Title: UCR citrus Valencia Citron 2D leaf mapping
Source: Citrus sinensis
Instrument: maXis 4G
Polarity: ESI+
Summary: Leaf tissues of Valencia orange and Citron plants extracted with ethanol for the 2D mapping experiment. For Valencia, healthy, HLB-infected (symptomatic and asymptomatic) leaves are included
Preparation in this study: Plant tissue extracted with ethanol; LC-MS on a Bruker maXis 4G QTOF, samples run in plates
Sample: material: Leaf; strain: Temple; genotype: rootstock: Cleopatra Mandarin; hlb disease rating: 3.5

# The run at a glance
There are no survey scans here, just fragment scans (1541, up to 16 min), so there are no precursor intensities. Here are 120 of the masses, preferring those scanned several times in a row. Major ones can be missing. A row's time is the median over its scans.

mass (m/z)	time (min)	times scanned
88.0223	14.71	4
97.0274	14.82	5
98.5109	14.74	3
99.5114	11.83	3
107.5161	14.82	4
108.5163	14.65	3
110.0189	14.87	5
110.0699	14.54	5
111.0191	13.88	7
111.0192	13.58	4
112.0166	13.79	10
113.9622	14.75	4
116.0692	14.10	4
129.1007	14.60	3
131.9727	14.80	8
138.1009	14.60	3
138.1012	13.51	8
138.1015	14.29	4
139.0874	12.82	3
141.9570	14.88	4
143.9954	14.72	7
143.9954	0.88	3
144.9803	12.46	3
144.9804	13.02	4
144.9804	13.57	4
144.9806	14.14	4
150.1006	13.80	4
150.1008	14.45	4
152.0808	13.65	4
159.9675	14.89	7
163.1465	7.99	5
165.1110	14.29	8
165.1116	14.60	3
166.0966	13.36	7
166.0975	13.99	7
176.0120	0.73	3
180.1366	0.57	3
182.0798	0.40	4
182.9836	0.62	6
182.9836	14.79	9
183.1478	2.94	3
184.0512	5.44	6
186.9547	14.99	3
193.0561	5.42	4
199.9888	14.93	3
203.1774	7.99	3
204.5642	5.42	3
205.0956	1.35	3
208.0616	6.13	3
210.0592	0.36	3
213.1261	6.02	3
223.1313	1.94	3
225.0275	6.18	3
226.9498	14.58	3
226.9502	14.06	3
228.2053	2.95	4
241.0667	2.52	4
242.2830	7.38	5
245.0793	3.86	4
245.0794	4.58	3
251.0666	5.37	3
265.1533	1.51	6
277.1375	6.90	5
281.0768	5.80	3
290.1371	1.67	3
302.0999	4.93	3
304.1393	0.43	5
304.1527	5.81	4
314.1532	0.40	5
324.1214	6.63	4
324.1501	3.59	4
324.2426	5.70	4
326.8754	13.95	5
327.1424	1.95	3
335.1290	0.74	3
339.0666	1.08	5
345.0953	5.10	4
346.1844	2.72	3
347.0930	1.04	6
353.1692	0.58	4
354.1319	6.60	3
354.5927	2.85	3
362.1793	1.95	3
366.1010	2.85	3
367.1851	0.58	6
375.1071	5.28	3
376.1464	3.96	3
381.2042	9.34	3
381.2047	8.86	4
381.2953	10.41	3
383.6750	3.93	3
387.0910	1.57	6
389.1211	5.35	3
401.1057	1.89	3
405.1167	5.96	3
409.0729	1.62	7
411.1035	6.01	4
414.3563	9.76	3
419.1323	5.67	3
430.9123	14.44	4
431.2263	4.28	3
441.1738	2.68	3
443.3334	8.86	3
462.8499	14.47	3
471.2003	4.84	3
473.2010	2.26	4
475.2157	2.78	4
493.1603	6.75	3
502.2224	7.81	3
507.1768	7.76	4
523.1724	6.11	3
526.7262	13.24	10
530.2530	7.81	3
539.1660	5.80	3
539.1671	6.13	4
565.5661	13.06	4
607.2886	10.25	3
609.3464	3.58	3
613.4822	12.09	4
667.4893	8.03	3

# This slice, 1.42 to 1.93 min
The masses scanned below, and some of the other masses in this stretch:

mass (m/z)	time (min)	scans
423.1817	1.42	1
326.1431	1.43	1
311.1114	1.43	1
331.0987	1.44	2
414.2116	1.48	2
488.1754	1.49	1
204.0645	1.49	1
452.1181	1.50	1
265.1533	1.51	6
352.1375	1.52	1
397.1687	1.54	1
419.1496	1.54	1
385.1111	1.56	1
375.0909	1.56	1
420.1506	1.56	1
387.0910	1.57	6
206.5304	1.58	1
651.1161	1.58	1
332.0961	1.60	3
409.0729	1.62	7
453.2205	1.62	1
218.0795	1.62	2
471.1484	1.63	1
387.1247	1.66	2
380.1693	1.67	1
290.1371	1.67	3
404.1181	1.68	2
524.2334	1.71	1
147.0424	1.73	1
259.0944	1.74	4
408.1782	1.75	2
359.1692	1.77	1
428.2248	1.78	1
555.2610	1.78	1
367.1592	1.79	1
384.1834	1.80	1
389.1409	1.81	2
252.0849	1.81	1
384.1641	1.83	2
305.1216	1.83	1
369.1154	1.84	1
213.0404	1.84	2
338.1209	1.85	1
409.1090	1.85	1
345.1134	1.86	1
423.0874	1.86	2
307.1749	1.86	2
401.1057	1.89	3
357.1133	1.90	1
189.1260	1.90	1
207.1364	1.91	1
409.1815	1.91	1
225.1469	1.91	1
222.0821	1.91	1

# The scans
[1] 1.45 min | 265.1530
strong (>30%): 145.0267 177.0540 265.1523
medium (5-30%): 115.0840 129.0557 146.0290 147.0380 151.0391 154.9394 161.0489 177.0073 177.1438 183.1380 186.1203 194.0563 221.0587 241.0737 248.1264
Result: Likely Feruloylputrescine, COc1cc(C=CC(=O)NCCCCN)ccc1O or a close isomer (C14H20N2O3, [M+H]+). Confidence 0.75. Class: Cinnamic acids and derivatives.
Annotated peaks: 265.1523 precursor; 248.1264 C14H18NO3+; 183.1380 C11H19O2+; 177.0540 C10H9O3+; 151.0391 C8H7O3+; 129.0557 C6H9O3+
Chance of each structure for C14H20N2O3 [M+H]+: Feruloylputrescine, COc1cc(C=CC(=O)NCCCCN)ccc1O (0.43); COc1ccc(C=CC(=O)NCCCCN)cc1O (0.23); other (0.34)

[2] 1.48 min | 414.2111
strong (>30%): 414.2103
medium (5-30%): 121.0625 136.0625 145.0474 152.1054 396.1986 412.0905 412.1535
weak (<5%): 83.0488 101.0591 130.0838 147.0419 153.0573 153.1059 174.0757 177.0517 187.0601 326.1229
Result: Mass differences fit H2O to 396.1986. No confident formula. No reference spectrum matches.

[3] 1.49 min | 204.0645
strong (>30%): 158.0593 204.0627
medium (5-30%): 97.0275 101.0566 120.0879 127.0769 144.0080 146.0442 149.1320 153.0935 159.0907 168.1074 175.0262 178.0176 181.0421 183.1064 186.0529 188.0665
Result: Mass differences fit H2O to 186.0529, CH2O2 to 158.0593. No confident formula. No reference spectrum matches.

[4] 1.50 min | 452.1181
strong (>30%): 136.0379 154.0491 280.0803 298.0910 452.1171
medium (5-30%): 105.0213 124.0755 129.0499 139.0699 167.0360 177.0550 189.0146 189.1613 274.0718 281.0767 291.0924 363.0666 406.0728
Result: No confident formula. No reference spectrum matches.

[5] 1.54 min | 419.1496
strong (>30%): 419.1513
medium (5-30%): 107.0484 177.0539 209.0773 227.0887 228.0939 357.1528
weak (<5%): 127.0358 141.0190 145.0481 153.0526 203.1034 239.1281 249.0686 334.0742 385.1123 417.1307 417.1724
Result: No confident formula. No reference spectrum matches.

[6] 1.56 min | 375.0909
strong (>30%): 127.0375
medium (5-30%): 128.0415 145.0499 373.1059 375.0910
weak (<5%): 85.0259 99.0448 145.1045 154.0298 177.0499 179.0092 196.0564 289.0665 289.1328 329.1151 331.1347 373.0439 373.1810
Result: Likely formula C15H18O11 ([M+H]+, ion C15H19O11+). Confidence 0.76.
Annotated peaks: 375.0910 precursor; 145.0499 C6H9O4+; 127.0375 C6H7O3+
Chance of each structure for C15H18O11 [M+H]+: Cc1occc(=O)c1OC1OC(COC(=O)CC(=O)O)C(O)C(O)C1O (in silico) (0.15); other (0.85)

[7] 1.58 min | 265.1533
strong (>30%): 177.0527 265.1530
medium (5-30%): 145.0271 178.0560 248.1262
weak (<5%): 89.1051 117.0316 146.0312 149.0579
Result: Putatively Feruloylputrescine (C14H20N2O3, [M+H]+): C(CCN)CNC(=O)C=Cc1ccc(O)c(OC)c1. Compound class: Phenylpropanoids and polyketides / Cinnamic acids and derivatives.
Annotated peaks: 265.1530 precursor; 248.1262 C14H18NO3+; 145.0271 C9H5O2+

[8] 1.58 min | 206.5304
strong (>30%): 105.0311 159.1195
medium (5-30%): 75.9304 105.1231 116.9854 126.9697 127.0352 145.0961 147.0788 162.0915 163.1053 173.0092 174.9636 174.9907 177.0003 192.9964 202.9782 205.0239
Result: No confident formula. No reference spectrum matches.

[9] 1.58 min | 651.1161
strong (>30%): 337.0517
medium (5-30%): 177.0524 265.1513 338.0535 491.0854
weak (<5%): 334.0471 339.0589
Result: Ion formula probably C26H28NaO18+. A better scan would help confirm this. Confidence 0.76.
Annotated peaks: 177.0524 C8H10NaO3+

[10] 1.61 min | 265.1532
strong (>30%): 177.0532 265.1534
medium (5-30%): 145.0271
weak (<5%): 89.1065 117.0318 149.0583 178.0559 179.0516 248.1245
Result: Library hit: Feruloylputrescine; C14H20N2O3; [M+H]+; COc1cc(C=CC(=O)NCCCCN)ccc1O. Stereochemistry is not determined. (Phenylpropanoids and polyketides > Cinnamic acids and derivatives).
Annotated peaks: 265.1534 precursor; 177.0532 C10H9O3+ feruloyl acylium; 149.0583 C9H9O2+ from *C=Cc1ccc(O)c(OC)c1; 145.0271 C9H5O2+; 89.1065 C4H13N2+ from *NCCCCN

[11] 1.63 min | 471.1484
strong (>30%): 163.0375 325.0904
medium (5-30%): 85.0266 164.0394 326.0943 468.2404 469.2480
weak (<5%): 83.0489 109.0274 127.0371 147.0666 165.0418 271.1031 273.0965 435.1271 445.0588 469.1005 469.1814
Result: Likely formula C21H26O12 ([M+H]+, ion C21H27O12+). Confidence 0.94.
Annotated peaks: 325.0904 C15H17O8+; 163.0375 C9H7O3+
Chance of each structure for C21H26O12 [M+H]+: CC1OC(OCC2OC(Oc3ccc4ccc(=O)oc4c3)C(O)C(O)C2O)C(O)C(O)C1O (0.43); CC1OC(OC2C(Oc3ccc4ccc(=O)oc4c3)OC(CO)C(O)C2O)C(O)C(O)C1O (0.06); other (0.51)

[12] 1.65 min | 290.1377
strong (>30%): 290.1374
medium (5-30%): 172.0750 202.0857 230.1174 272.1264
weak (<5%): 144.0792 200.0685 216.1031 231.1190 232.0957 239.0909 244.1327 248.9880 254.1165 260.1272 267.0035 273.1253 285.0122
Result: Composition C16H20NO4+; not identified further. Confidence 1.00. Class: Quinolines and derivatives.
Annotated peaks: 290.1374 precursor; 272.1264 C16H18NO3+; 260.1272 C15H18NO3+; 254.1165 C16H16NO2+; 244.1327 C15H18NO2+; 232.0957 C13H14NO3+; 230.1174 C14H16NO2+; 216.1031 C13H14NO2+; 202.0857 C12H12NO2+; 172.0750 C11H10NO+; 144.0792 C10H10N+

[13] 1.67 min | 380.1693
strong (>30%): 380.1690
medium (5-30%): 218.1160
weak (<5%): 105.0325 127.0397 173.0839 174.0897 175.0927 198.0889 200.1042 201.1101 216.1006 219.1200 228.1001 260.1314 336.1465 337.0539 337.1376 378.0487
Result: Likely formula C19H25NO7 ([M+H]+, ion C19H26NO7+). Confidence 0.95.
Annotated peaks: 380.1690 precursor; 336.1465 C17H22NO6+; 228.1001 C14H14NO2+; 218.1160 C13H16NO2+; 174.0897 C11H12NO+; 127.0397 C6H7O3+; 105.0325 C7H5O+

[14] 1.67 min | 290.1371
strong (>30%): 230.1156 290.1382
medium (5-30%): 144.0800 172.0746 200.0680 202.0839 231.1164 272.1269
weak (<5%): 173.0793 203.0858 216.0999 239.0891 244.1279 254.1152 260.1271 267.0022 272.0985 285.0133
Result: Likely formula C16H19NO4 ([M+H]+, ion C16H20NO4+). Confidence 0.95. Class: Quinolines and derivatives.
Annotated peaks: 290.1382 precursor; 272.1269 C16H18NO3+; 260.1271 C15H18NO3+; 254.1152 C16H16NO2+; 230.1156 C14H16NO2+; 216.0999 C13H14NO2+; 172.0746 C11H10NO+; 144.0800 C10H10N+

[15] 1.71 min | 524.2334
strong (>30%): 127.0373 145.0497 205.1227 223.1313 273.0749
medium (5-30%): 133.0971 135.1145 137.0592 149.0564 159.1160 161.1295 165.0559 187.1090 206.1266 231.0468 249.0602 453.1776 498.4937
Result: Ion formula probably C22H38NO13+. Confidence 0.83.
Annotated peaks: 453.1776 C22H29O10+; 273.0749 C15H13O5+; 249.0602 C9H13O8+; 223.1313 C13H19O3+; 205.1227 C13H17O2+; 165.0559 C9H9O3+; 159.1160 C12H15+; 145.0497 C6H9O4+; 137.0592 C8H9O2+

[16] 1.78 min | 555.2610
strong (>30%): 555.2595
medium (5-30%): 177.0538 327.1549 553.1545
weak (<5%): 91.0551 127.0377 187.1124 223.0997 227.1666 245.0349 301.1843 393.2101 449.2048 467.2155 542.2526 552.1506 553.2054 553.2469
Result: Mass differences fit C6H10O5 to 393.2101. Fragments with one fitting formula: 91.0551 C7H7+. No confident formula. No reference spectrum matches.

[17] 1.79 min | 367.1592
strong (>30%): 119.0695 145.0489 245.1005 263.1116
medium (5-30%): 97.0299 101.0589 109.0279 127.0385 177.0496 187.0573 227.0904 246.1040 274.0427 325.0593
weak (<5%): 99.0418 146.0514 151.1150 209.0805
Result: Likely formula C15H26O10 ([M+H]+, ion C15H27O10+). Confidence 0.95. Class: Saccharolipids.
Annotated peaks: 263.1116 C11H19O7+; 245.1005 C11H17O6+; 145.0489 C6H9O4+; 127.0385 C6H7O3+; 119.0695 C5H11O3+; 109.0279 C6H5O2+; 101.0589 C5H9O2+

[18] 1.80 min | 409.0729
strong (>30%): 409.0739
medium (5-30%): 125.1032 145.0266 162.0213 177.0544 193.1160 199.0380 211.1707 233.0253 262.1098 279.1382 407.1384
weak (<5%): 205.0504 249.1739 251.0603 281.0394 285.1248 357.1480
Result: Composition C16H18NaO11+; not identified further. A better scan would help confirm this.

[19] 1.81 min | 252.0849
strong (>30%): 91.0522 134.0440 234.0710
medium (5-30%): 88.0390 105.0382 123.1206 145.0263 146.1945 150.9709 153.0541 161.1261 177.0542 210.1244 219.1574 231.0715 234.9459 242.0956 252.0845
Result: Composition C12H14NO5+; not identified further. A better scan would help confirm this.

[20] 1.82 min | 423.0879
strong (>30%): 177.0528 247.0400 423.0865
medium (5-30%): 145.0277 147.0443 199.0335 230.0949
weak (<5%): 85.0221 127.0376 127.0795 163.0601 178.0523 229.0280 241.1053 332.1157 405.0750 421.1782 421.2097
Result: Ion formula probably C17H20NaO11+. Confidence 0.59.
Annotated peaks: 423.0865 precursor; 405.0750 C17H18NaO10+; 163.0601 C6H11O5+; 147.0443 C9H7O2+; 145.0277 C9H5O2+
Chance of each structure for C17H20O11 [M+Na]+: COc1cc(C=CC(=O)OC(C(=O)O)C(O)C(OC)C(O)C(=O)O)ccc1O (0.20); other (0.80)

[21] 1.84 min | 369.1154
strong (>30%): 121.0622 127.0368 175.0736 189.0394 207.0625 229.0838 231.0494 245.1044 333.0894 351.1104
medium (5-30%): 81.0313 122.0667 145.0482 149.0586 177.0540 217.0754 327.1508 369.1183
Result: Ion formula probably C15H22NaO9+. Confidence 0.57.
Annotated peaks: 369.1183 precursor; 207.0625 C9H12NaO4+; 189.0394 C7H9O6+; 177.0540 C10H9O3+; 127.0368 C4H8NaO3+; 121.0622 C6H10NaO+; 81.0313 C3H6NaO+

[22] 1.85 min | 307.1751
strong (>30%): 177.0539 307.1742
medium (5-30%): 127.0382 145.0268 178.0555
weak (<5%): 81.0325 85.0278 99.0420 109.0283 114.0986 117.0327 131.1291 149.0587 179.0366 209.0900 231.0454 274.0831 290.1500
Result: Tentatively Feruloyl agmatine, COc1cc(C=CC(=O)NCCCCNC(=N)N)ccc1O or a related isomer (C15H22N4O3, [M+H]+). Confidence 0.61.
Annotated peaks: 307.1742 precursor; 290.1500 C15H20N3O3+; 177.0539 C10H9O3+; 149.0587 C9H9O2+; 131.1291 C5H15N4+; 127.0382 C6H7O3+; 117.0327 C8H5O+; 85.0278 C4H5O2+
Chance of each structure for C15H22N4O3 [M+H]+: Feruloyl agmatine, COc1cc(C=CC(=O)NCCCCNC(=N)N)ccc1O (0.27); other (0.73)

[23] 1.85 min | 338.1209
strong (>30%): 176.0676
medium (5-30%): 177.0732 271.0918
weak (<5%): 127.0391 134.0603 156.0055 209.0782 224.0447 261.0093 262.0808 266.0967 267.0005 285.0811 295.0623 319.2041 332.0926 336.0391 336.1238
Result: Ion formula probably C16H20NO7+. A better scan would help confirm this. Confidence 0.82.
Annotated peaks: 134.0603 C8H8NO+; 127.0391 C6H7O3+

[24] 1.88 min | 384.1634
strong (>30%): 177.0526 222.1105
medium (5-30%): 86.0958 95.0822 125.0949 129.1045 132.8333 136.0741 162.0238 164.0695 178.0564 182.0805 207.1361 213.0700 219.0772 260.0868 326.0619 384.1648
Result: Mass differences fit C6H10O5 to 222.1105. Fragments with one fitting formula: 86.0958 C5H12N+. No confident formula. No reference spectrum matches.

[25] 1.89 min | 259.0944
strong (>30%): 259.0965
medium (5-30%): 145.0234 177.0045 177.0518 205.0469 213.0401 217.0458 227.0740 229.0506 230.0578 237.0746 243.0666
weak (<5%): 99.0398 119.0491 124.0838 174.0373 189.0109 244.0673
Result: Composition C15H15O4+; not identified further. A better scan would help confirm this.

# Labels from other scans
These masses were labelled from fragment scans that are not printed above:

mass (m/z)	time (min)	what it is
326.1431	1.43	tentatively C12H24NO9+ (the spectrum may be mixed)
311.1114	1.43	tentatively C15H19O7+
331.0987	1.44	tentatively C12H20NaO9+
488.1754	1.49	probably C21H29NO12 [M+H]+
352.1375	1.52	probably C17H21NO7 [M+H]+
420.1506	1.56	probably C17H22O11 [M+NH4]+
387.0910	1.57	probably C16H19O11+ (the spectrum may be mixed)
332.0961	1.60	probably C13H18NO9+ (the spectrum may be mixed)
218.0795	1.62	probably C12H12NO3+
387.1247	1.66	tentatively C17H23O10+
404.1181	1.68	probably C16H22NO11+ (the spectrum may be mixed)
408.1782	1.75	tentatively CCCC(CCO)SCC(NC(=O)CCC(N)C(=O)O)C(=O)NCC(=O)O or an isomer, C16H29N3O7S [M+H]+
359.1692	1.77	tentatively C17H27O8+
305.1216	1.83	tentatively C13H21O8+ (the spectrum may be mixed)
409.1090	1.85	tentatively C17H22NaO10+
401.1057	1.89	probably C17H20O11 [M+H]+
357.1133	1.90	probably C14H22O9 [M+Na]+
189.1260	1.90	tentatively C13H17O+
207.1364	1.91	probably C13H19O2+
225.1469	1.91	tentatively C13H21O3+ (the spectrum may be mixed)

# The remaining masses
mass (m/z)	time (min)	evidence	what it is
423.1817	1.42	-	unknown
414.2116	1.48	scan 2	unknown
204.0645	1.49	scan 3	unknown
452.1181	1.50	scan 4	unknown
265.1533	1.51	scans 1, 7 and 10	likely Feruloylputrescine or an isomer, C14H20N2O3 [M+H]+
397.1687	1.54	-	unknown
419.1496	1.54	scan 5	unknown
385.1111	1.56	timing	probably [M+H-H2O]+ of the molecule that gives 420.1506 (C17H22O11)
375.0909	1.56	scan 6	probably C15H18O11 [M+H]+
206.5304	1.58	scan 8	unknown
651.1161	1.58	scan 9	tentatively C26H28NaO18+
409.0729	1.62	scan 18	probably C16H18NaO11+
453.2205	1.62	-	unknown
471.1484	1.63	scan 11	probably C21H26O12 [M+H]+
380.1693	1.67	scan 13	probably C19H25NO7 [M+H]+
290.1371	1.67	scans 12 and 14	probably C16H19NO4 [M+H]+
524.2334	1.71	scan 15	tentatively C22H38NO13+
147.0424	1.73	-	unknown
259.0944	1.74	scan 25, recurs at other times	probably C15H15O4+ (perhaps background, or a peak's tail)
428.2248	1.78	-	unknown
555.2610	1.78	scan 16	unknown
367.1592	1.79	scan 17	probably C15H26O10 [M+H]+
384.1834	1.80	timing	probably [M+NH4]+ of the molecule that gives 367.1592 (C15H26O10)
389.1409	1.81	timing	probably [M+Na]+ of the molecule that gives 367.1592 (C15H26O10)
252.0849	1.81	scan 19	probably C12H14NO5+
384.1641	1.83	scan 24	unknown
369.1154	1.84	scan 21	tentatively C15H22NaO9+
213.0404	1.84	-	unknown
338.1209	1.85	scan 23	tentatively C16H20NO7+
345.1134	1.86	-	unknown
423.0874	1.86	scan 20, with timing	probably [M+Na]+ of the molecule that gives 401.1057 (C17H20O11)
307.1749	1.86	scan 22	tentatively Feruloyl agmatine or an isomer, C15H22N4O3 [M+H]+
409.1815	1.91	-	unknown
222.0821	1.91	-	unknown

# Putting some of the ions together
- At 1.56 min, 2 masses probably come from one molecule, C17H22O11: 420.1506 [M+NH4]+ and 385.1111 [M+H-H2O]+.
- At 1.79 min, 3 masses probably come from one molecule, C15H26O10: 367.1592 [M+H]+, 389.1409 [M+Na]+ and 384.1834 [M+NH4]+.
- At 1.89 min, 2 masses probably come from one molecule, C17H20O11: 401.1057 [M+H]+ and 423.0874 [M+Na]+.